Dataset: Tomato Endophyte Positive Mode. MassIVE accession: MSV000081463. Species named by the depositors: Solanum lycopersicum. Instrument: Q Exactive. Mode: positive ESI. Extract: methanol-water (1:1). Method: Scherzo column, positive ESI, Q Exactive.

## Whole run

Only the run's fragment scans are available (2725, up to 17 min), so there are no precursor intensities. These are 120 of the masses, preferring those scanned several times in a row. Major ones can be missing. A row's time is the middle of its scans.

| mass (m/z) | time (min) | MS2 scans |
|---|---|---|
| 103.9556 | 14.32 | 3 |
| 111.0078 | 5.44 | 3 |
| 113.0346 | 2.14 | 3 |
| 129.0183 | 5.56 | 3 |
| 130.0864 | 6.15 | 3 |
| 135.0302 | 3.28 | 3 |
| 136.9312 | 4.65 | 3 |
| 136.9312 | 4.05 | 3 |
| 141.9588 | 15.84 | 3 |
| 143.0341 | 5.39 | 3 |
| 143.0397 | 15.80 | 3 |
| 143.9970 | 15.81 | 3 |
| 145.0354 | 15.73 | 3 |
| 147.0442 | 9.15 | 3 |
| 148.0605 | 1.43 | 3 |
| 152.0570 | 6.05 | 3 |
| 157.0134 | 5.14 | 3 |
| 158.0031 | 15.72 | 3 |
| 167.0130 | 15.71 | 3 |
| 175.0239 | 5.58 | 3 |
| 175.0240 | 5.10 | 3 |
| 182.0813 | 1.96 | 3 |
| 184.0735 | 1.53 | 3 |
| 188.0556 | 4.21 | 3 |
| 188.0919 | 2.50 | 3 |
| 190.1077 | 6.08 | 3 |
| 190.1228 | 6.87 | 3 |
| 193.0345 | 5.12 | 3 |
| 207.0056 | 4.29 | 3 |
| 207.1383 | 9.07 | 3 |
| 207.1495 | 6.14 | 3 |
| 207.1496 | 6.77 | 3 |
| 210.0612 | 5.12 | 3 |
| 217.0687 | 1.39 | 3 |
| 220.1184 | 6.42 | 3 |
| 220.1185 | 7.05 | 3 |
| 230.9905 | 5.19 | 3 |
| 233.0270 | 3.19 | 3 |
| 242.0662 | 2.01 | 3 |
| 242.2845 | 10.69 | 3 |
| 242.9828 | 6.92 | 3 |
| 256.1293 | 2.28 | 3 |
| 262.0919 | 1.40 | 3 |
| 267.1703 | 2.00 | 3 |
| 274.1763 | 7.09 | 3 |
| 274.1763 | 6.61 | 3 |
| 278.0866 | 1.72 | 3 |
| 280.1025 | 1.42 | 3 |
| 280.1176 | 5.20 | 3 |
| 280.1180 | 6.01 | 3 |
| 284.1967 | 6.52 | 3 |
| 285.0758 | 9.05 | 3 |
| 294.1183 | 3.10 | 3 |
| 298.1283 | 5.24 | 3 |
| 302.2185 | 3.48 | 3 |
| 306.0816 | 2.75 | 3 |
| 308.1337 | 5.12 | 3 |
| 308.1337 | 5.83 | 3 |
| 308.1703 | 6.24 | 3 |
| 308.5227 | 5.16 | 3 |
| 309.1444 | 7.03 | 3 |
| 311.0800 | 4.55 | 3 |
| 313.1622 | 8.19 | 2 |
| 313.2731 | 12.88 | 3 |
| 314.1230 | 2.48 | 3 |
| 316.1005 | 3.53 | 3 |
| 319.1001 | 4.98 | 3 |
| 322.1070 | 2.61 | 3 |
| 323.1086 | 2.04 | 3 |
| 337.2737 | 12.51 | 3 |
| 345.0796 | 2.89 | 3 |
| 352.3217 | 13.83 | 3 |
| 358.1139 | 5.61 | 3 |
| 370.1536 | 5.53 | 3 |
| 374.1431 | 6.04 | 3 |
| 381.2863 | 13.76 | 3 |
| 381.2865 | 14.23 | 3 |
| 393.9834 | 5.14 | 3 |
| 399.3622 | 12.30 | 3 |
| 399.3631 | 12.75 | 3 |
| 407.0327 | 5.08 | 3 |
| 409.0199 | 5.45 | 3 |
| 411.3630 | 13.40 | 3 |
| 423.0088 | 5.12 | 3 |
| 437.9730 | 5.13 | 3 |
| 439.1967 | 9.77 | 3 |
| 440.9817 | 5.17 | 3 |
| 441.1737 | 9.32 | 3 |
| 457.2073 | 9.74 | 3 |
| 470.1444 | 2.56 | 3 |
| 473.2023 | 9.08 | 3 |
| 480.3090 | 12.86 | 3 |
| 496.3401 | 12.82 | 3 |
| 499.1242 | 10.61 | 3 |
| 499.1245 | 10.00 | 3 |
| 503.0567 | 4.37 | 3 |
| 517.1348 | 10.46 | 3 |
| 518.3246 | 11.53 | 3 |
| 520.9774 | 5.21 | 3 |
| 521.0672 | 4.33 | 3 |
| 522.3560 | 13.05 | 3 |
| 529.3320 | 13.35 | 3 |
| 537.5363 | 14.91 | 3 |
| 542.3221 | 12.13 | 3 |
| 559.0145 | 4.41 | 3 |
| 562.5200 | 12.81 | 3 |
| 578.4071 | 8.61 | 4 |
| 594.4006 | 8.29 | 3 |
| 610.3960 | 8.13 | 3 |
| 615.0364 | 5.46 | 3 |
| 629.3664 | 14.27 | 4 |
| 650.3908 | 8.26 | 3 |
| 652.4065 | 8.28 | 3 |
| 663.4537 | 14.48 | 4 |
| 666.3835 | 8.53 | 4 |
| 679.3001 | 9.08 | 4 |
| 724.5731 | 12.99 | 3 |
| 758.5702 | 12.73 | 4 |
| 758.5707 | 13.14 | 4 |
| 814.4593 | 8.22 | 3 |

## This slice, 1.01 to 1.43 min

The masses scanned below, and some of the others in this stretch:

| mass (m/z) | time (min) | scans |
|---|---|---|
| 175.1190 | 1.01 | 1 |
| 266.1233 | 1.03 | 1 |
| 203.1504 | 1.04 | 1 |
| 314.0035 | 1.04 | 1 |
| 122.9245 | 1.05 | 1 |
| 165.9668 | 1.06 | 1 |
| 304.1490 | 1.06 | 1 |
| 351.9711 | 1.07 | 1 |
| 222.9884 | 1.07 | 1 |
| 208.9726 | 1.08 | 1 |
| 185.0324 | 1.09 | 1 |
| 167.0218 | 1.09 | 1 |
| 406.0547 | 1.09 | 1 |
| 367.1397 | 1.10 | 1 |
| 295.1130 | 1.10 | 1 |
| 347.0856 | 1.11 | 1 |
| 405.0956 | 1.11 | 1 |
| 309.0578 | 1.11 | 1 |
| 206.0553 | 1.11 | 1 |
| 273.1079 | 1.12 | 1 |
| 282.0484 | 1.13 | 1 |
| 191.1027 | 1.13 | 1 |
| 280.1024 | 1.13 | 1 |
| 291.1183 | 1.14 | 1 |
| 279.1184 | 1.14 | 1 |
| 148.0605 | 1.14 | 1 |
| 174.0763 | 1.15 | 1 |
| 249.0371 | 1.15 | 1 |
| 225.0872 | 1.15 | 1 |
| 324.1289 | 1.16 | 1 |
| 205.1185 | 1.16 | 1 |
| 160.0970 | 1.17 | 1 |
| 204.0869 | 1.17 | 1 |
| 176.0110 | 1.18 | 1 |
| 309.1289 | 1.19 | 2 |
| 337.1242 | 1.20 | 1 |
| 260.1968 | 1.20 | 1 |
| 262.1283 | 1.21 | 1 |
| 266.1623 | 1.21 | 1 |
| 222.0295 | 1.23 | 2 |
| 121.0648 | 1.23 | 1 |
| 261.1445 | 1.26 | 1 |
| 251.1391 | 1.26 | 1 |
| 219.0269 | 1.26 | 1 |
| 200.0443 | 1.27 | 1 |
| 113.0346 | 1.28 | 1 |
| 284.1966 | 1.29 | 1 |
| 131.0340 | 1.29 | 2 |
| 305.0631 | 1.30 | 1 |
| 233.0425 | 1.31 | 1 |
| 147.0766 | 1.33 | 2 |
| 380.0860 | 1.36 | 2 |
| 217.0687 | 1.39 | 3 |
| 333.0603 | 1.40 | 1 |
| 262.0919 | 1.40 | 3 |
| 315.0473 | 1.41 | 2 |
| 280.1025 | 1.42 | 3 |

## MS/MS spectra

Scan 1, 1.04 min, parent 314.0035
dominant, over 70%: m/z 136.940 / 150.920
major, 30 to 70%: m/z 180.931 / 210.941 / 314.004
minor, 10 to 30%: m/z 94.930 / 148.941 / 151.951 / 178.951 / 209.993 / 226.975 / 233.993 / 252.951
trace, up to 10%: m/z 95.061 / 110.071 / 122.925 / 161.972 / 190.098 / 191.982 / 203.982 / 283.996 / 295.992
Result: Reads as inorganic or metal-containing ion. Confidence 0.80.

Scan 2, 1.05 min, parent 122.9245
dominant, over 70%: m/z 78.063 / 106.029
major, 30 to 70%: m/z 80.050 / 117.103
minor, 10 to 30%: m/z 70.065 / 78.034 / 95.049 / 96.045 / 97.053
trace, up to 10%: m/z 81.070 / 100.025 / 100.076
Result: No formula scored well. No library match.

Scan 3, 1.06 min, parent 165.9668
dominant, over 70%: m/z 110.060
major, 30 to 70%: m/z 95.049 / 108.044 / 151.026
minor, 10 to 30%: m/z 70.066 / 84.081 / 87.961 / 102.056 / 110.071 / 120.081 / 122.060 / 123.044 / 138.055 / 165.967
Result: No formula scored well. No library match.

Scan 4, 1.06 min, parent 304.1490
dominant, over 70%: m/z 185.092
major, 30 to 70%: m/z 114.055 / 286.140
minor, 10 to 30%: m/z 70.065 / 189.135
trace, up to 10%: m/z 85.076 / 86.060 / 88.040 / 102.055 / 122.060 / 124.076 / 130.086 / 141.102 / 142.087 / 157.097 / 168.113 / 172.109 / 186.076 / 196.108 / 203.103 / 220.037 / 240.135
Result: Likely Nicotianamine, NC(CCNC(CCN1CCC1C(=O)O)C(=O)O)C(=O)O (C12H21N3O6, [M+H]+). Confidence 0.74. Class: Carboxylic acids and derivatives.
Chance of each structure for C12H21N3O6 [M+H]+:
  0.74 Nicotianamine, NC(CCNC(CCN1CCC1C(=O)O)C(=O)O)C(=O)O
  0.26 not listed
Fragment ions:
  m/z 286.140 C12H20N3O5+ (H2O lost)
  m/z 240.135 C11H18N3O3+ (CH2O2 + H2O lost)
  m/z 186.076 C8H12NO4+ (*C(CCN1CCC1C(=O)O)C(=O)O)
  m/z 185.092 C8H13N2O3+
  m/z 157.097 C7H13N2O2+
  m/z 142.087 C7H12NO2+
  m/z 141.102 C7H13N2O+
  m/z 130.086 C6H12NO2+ (*CCN1CCC1C(=O)O)
  m/z 124.076 C7H10NO+
  m/z 114.055 C5H8NO2+ (*CN1CCC1C(=O)O)
  m/z 102.055 C4H8NO2+
  m/z 86.060 C4H8NO+
  m/z 70.065 C4H8N+

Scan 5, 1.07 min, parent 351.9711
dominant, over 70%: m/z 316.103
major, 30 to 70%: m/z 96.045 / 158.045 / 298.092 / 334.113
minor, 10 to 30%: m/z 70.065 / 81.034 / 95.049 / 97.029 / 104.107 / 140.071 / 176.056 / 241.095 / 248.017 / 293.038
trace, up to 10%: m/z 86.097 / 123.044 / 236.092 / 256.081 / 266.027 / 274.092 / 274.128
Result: Fragments with one fitting formula: 140.071 C7H10NO2+, 123.044 C7H7O2+, 104.107 C5H14NO+, 97.029 C5H5O2+, 96.045 C5H6NO+, 95.049 C6H7O+, 86.097 C5H12N+, 81.034 C5H5O+, 70.065 C4H8N+. No formula scored well. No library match.

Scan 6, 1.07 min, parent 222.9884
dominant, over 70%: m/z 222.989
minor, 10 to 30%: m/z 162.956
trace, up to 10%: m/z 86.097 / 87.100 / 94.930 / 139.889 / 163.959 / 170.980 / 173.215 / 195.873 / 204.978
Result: Precursor loses H2O to 204.978. No formula scored well. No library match.

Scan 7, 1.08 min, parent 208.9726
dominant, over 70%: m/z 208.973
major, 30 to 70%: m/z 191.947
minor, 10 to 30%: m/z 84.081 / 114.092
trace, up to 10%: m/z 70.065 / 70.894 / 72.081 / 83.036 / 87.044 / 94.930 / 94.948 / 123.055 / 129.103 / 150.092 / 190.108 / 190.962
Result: Reads as inorganic or metal-containing ion. A better scan would help confirm this. Confidence 0.78.

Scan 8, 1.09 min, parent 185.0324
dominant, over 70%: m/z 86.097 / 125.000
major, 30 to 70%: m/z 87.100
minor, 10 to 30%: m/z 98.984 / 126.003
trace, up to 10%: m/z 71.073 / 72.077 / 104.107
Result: Tentative composition C5H10KN2O3+. This ion alone may not settle the call.

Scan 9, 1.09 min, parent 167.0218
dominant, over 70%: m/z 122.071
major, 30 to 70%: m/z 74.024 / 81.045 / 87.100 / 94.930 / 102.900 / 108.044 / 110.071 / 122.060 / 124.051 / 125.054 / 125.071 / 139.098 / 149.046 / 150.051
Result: Tentative composition C5H8KN2O2+. This ion alone may not settle the call.

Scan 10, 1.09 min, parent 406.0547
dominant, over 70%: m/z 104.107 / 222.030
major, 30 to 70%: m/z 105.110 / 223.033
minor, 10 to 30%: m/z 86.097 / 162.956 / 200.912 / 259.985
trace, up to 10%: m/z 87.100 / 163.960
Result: Fragments with one fitting formula: 104.107 C5H14NO+, 86.097 C5H12N+. Often a marker: 104.107 (choline); isomers are possible. No formula scored well. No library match.

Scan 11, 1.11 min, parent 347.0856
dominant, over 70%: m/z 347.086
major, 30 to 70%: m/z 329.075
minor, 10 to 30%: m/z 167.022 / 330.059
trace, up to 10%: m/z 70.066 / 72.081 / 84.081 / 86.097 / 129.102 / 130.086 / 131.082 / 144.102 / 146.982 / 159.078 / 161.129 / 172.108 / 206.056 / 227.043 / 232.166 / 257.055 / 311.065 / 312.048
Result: [M+K]+ of C11H20N2O8; a weak lead is NC(=O)CCC(NCC(=O)C(O)C(O)C(O)CO)C(=O)O or something close to it. This ion alone may not settle the call. Confidence 0.51.
Fragment ions:
  m/z 347.086 C11H20KN2O8+ (precursor)
  m/z 330.059 C11H17KNO8+ (NH3 lost)
  m/z 329.075 C11H18KN2O7+ (H2O lost)
  m/z 312.048 C11H15KNO7+ (H2O + NH3 lost)
  m/z 311.065 C11H16KN2O6+ (2 H2O lost)
  m/z 227.043 C7H12KN2O4+
  m/z 167.022 C5H8KN2O2+
  m/z 144.102 C7H14NO2+
  m/z 131.082 C5H11N2O2+
  m/z 130.086 C6H12NO2+
  m/z 129.102 C6H13N2O+
  m/z 84.081 C5H10N+

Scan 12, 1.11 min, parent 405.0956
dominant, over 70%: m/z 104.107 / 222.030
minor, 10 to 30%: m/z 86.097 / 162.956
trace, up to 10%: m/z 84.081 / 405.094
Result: Fragments with one fitting formula: 104.107 C5H14NO+, 86.097 C5H12N+. Often a marker: 104.107 (choline); isomers are possible. No formula scored well. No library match.

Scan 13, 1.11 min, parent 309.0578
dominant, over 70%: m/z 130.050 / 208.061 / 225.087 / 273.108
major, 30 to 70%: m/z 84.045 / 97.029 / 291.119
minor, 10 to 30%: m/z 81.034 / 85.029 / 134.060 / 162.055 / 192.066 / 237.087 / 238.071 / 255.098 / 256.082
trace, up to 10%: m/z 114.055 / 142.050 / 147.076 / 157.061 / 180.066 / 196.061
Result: Fragments with one fitting formula: 147.076 C5H11N2O3+, 142.050 C6H8NO3+, 130.050 C5H8NO3+, 114.055 C5H8NO2+, 97.029 C5H5O2+, 85.029 C4H5O2+, 84.045 C4H6NO+, 81.034 C5H5O+. Often a marker: 84.045 (glutamate or glutamine fragment); isomers are possible. Ranked ion formulas (unconfirmed): C10H17N2O5S2+, score 0.17. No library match.

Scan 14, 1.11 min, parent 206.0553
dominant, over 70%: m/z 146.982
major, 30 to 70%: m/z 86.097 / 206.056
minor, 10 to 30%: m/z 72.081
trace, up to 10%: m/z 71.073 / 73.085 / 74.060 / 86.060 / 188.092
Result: Likely Phosphocholine, C[N+](C)(C)CCOP(=O)([O-])O (C5H14NO4P, [M+Na]+). Confidence 0.87.
Chance of each structure for C5H14NO4P [M+Na]+:
  0.87 Phosphocholine, C[N+](C)(C)CCOP(=O)([O-])O
  0.13 not listed
Fragment ions:
  m/z 206.056 C5H14NNaO4P+ (precursor)
  m/z 146.982 C2H5NaO4P+ (C3H9N lost)
  m/z 86.097 C5H12N+
  m/z 72.081 C4H10N+

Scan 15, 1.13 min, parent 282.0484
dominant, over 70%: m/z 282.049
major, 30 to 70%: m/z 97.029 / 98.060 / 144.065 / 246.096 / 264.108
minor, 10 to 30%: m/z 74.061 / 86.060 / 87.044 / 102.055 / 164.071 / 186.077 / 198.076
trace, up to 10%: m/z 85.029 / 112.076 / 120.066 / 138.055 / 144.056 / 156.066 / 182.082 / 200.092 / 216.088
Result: Fragments with one fitting formula: 144.065 C6H10NO3+, 144.056 C8H6N3+, 120.066 C4H10NO3+, 102.055 C4H8NO2+, 98.060 C5H8NO+, 97.029 C5H5O2+, 87.044 C4H7O2+, 86.060 C4H8NO+, 85.029 C4H5O2+, 74.061 C3H8NO+. No formula scored well. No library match.

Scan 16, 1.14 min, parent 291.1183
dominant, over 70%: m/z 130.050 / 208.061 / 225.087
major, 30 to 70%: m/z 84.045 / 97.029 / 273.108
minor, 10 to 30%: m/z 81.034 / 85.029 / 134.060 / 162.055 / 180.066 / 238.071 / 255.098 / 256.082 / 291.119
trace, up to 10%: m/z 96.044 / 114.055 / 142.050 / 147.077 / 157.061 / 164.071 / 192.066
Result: Likely formula C11H18N2O7 ([M+H]+, ion C11H19N2O7+). Confidence 0.75.
Chance of each structure:
  0.25 Chrysopine, NC(=O)CCC1NCC2(OCC(O)C(O)C2O)OC1=O as [M+H]+
  0.21 NC(=O)CCC(NCC(=O)C(O)C(O)C(O)CO)C(=O)O as [M+H-H2O]+
  0.54 not listed
Fragment ions:
  m/z 291.119 C11H19N2O7+ (precursor)
  m/z 273.108 C11H17N2O6+ (H2O lost)
  m/z 256.082 C11H14NO6+ (H2O + NH3 lost)
  m/z 255.098 C11H15N2O5+ (2 H2O lost)
  m/z 238.071 C11H12NO5+ (2 H2O + NH3 lost)
  m/z 225.087 C10H13N2O4+
  m/z 208.061 C10H10NO4+
  m/z 192.066 C10H10NO3+
  m/z 180.066 C9H10NO3+
  m/z 164.071 C9H10NO2+
  m/z 162.055 C9H8NO2+
  m/z 157.061 C6H9N2O3+
  m/z 147.077 C5H11N2O3+
  m/z 142.050 C6H8NO3+
  m/z 134.060 C8H8NO+
  m/z 130.050 C5H8NO3+
  m/z 114.055 C5H8NO2+
  m/z 97.029 C5H5O2+
  m/z 96.044 C5H6NO+
  m/z 85.029 C4H5O2+
  m/z 84.045 C4H6NO+
  m/z 81.034 C5H5O+

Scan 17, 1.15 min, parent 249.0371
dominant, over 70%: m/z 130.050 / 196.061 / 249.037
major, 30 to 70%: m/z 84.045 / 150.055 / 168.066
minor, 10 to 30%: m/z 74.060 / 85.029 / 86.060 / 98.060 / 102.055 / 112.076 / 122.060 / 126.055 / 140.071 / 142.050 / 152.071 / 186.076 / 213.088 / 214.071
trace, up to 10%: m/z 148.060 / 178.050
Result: Tentative composition C10H10NaO6+. This ion alone may not settle the call. Some main peaks are unassigned, so the spectrum may be mixed.

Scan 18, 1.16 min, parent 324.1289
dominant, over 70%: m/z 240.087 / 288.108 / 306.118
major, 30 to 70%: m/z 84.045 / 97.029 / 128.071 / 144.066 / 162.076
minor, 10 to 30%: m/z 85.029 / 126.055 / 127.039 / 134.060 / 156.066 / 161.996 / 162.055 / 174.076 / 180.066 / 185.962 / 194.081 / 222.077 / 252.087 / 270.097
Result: Likely formula C12H21NO9 ([M+H]+, ion C12H22NO9+). Confidence 0.77.
Fragment ions:
  m/z 306.118 C12H20NO8+ (H2O lost)
  m/z 288.108 C12H18NO7+ (2 H2O lost)
  m/z 270.097 C12H16NO6+ (3 H2O lost)
  m/z 252.087 C12H14NO5+
  m/z 240.087 C11H14NO5+
  m/z 222.077 C11H12NO4+
  m/z 194.081 C10H12NO3+
  m/z 180.066 C9H10NO3+
  m/z 174.076 C7H12NO4+
  m/z 162.076 C6H12NO4+
  m/z 162.055 C9H8NO2+
  m/z 156.066 C7H10NO3+
  m/z 144.066 C6H10NO3+
  m/z 134.060 C8H8NO+
  m/z 128.071 C6H10NO2+
  m/z 127.039 C6H7O3+
  m/z 126.055 C6H8NO2+
  m/z 97.029 C5H5O2+
  m/z 85.029 C4H5O2+
  m/z 84.045 C4H6NO+

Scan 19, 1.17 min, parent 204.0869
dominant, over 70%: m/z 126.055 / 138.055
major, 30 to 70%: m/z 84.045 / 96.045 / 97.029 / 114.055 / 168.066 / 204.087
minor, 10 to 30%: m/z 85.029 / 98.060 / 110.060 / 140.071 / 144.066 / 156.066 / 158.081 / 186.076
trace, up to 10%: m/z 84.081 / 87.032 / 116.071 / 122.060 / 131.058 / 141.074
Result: [M+H-H2O]+ of C8H15NO6; probably N-acetylglucosamine, CC(=O)NC1C(O)OC(CO)C(O)C1O or a near isomer. Confidence 0.73. Class: Organooxygen compounds.
Chance of each structure:
  0.37 N-acetylglucosamine, CC(=O)NC1C(O)OC(CO)C(O)C1O as [M+H-H2O]+
  0.08 N-Acetyl-D-Mannosamine, CC(=O)NC(C=O)C(O)C(O)C(O)CO as [M+H-H2O]+
  0.05 CC1=NC2C(O1)OC(CO)C(O)C2O as [M+H]+
  0.03 CC(=O)NC1C(O)C(O)OC(CO)C1O as [M+H-H2O]+
  0.47 not listed
Fragment ions:
  m/z 204.087 C8H14NO5+ (precursor)
  m/z 186.076 C8H12NO4+ (H2O lost)
  m/z 168.066 C8H10NO3+ (2 H2O lost)
  m/z 158.081 C7H12NO3+ (CH2O2 lost)
  m/z 156.066 C7H10NO3+ (CH4O2 lost)
  m/z 144.066 C6H10NO3+ (C2H4O2 lost)
  m/z 140.071 C7H10NO2+ (CH2O2 + H2O lost)
  m/z 138.055 C7H8NO2+
  m/z 126.055 C6H8NO2+ (C2H6O3 lost)
  m/z 122.060 C7H8NO+
  m/z 116.071 C5H10NO2+ (C3H4O3 lost)
  m/z 114.055 C5H8NO2+ (C3H6O3 lost)
  m/z 110.060 C6H8NO+ (C2H6O4 lost)
  m/z 98.060 C5H8NO+
  m/z 97.029 C5H5O2+
  m/z 96.045 C5H6NO+
  m/z 85.029 C4H5O2+
  m/z 84.081 C5H10N+
  m/z 84.045 C4H6NO+

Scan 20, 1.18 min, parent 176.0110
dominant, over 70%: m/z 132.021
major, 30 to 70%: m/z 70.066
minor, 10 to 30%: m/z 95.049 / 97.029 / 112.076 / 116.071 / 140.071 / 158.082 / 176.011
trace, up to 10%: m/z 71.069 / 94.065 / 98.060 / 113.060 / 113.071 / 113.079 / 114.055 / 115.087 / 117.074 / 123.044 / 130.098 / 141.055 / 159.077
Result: Tentative composition C7H7KNO2+. This ion alone may not settle the call.

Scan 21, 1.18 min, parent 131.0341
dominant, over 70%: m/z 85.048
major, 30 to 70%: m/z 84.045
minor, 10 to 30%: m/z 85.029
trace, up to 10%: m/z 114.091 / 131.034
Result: Likely formula C5H6O4 ([M+H]+, ion C5H7O4+). Some main peaks are unassigned, so the spectrum may be mixed.

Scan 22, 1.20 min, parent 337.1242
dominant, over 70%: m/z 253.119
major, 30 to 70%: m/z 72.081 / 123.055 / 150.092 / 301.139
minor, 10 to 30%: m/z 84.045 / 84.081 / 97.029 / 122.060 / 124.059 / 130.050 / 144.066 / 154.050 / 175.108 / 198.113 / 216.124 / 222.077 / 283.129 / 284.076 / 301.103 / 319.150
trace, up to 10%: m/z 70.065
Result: Tentative composition C12H21N2O9+. Confidence 0.57.
Chance of each structure for C12H20N2O9 [M+H]+:
  0.32 3-Hydroxymugineic acid, O=C(O)C(O)CCNC(C(=O)O)C(O)CN1CC(O)C1C(=O)O
  0.68 not listed
Fragment ions:
  m/z 301.103 C12H17N2O7+ (2 H2O lost)
  m/z 284.076 C12H14NO7+ (2 H2O + NH3 lost)
  m/z 222.077 C11H12NO4+
  m/z 216.124 C10H18NO4+
  m/z 198.113 C10H16NO3+
  m/z 175.108 C7H15N2O3+
  m/z 154.050 C7H8NO3+
  m/z 150.092 C9H12NO+
  m/z 144.066 C6H10NO3+
  m/z 130.050 C5H8NO3+
  m/z 123.055 C6H7N2O+
  m/z 122.060 C7H8NO+
  m/z 97.029 C5H5O2+
  m/z 84.081 C5H10N+
  m/z 84.045 C4H6NO+
  m/z 72.081 C4H10N+
  m/z 70.065 C4H8N+

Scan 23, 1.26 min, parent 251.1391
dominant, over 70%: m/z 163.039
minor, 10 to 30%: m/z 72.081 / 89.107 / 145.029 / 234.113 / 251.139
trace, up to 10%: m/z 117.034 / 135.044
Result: [M+H]+, C13H18N2O3, c1(O)ccc(C=CC(=O)NCCCCN)cc1O, Caffeoyl putrescin [level 2] Regioisomers cannot be ruled out by MS2.
Fragment ions:
  m/z 251.139 C13H19N2O3+ (precursor)
  m/z 234.113 C13H16NO3+ (NH3 lost)
  m/z 163.039 C9H7O3+ caffeoyl acylium
  m/z 135.044 C8H7O2+ (*C=Cc1ccc(O)c(O)c1)
  m/z 117.034 C8H5O+
  m/z 89.107 C4H13N2+ (*NCCCCN)
  m/z 72.081 C4H10N+ (*CCCCN)

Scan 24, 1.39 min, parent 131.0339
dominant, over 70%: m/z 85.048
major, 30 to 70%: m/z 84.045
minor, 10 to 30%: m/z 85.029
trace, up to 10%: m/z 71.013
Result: Likely formula C5H6O4 ([M+H]+, ion C5H7O4+). Some main peaks are unassigned, so the spectrum may be mixed.

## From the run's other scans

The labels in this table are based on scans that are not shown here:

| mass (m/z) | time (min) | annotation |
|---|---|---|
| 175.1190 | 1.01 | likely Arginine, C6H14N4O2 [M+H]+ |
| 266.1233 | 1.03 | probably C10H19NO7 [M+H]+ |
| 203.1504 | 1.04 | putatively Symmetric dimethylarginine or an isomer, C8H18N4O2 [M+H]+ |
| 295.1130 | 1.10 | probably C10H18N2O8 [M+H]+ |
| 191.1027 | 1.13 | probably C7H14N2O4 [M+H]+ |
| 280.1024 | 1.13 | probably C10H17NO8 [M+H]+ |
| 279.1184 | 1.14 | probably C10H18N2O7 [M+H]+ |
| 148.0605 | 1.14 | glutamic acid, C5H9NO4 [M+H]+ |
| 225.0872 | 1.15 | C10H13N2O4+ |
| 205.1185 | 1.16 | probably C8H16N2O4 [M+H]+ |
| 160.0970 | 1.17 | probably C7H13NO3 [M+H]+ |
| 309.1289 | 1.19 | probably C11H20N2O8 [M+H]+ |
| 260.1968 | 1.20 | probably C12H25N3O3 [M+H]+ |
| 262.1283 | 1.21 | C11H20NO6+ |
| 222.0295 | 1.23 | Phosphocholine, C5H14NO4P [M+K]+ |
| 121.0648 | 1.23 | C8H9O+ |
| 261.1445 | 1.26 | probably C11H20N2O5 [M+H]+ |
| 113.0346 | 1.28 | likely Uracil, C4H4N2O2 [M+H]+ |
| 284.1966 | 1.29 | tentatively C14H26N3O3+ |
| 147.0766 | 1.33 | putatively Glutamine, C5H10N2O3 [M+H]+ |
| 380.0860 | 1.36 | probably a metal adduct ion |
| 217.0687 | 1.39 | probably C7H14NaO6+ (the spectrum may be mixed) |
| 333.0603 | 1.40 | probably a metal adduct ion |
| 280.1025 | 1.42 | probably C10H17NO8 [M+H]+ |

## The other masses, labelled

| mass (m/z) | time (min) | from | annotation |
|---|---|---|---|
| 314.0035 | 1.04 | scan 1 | probably an inorganic or metal-containing ion |
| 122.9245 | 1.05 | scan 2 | unknown |
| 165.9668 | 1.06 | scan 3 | unknown |
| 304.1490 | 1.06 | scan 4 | likely Nicotianamine, C12H21N3O6 [M+H]+ |
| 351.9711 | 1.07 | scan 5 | unknown |
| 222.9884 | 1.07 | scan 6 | unknown |
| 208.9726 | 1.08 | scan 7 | probably an inorganic or metal-containing ion |
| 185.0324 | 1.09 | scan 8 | tentatively C5H10KN2O3+ |
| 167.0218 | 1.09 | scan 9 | tentatively C5H8KN2O2+ |
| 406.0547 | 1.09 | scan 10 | unknown |
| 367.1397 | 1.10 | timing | probably [2M+H]+ of the molecule that gives 206.0553 (likely Phosphocholine) |
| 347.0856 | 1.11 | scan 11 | tentatively NC(=O)CCC(NCC(=O)C(O)C(O)C(O)CO)C(=O)O or an isomer, C11H20N2O8 [M+K]+ |
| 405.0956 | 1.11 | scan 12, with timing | probably [2M+K]+ of the molecule that gives 206.0553 (likely Phosphocholine) |
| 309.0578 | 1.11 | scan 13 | unknown |
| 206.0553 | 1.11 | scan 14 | likely Phosphocholine, C5H14NO4P [M+Na]+ |
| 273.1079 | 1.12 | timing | probably [M+H-2H2O]+ of the molecule that gives 309.1289 (C11H20N2O8) |
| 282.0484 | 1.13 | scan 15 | unknown |
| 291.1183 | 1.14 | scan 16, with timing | probably [M+H-H2O]+ of the molecule that gives 309.1289 (C11H20N2O8) |
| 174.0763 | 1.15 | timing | probably [M+H-NH3]+ of the molecule that gives 191.1027 (C7H14N2O4) |
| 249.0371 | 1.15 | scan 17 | tentatively C10H10NaO6+ (the spectrum may be mixed) |
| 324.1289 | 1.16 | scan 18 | probably C12H21NO9 [M+H]+ |
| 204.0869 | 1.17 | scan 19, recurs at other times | likely N-acetylglucosamine or an isomer, C8H15NO6 [M+H-H2O]+ (perhaps background, or a peak's tail) |
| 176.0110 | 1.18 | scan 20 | tentatively C7H7KNO2+ |
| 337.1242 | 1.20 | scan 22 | tentatively C12H21N2O9+ |
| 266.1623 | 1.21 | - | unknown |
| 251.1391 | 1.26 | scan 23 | putatively Caffeoyl putrescin, C13H18N2O3 [M+H]+ |
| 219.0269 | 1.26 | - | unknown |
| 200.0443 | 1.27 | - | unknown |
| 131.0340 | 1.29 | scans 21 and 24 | probably C5H6O4 [M+H]+ (the spectrum may be mixed) |
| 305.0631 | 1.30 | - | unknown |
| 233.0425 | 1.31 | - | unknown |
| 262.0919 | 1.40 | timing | probably [M+H-H2O]+ of the molecule that gives 280.1025 (C10H17NO8) |
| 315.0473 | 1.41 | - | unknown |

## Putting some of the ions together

- At 1.11 min, 3 masses probably come from one molecule, likely Phosphocholine (C5H14NO4P): 206.0553 [M+Na]+, 367.1397 [2M+H]+ and 405.0956 [2M+K]+.
- At 1.13 min, 2 masses probably come from one molecule, C7H14N2O4: 191.1027 [M+H]+ and 174.0763 [M+H-NH3]+.
- At 1.19 min, 3 masses probably come from one molecule, C11H20N2O8: 309.1289 [M+H]+, 291.1183 [M+H-H2O]+ and 273.1079 [M+H-2H2O]+.
- At 1.42 min, 2 masses probably come from one molecule, C10H17NO8: 280.1025 [M+H]+ and 262.0919 [M+H-H2O]+.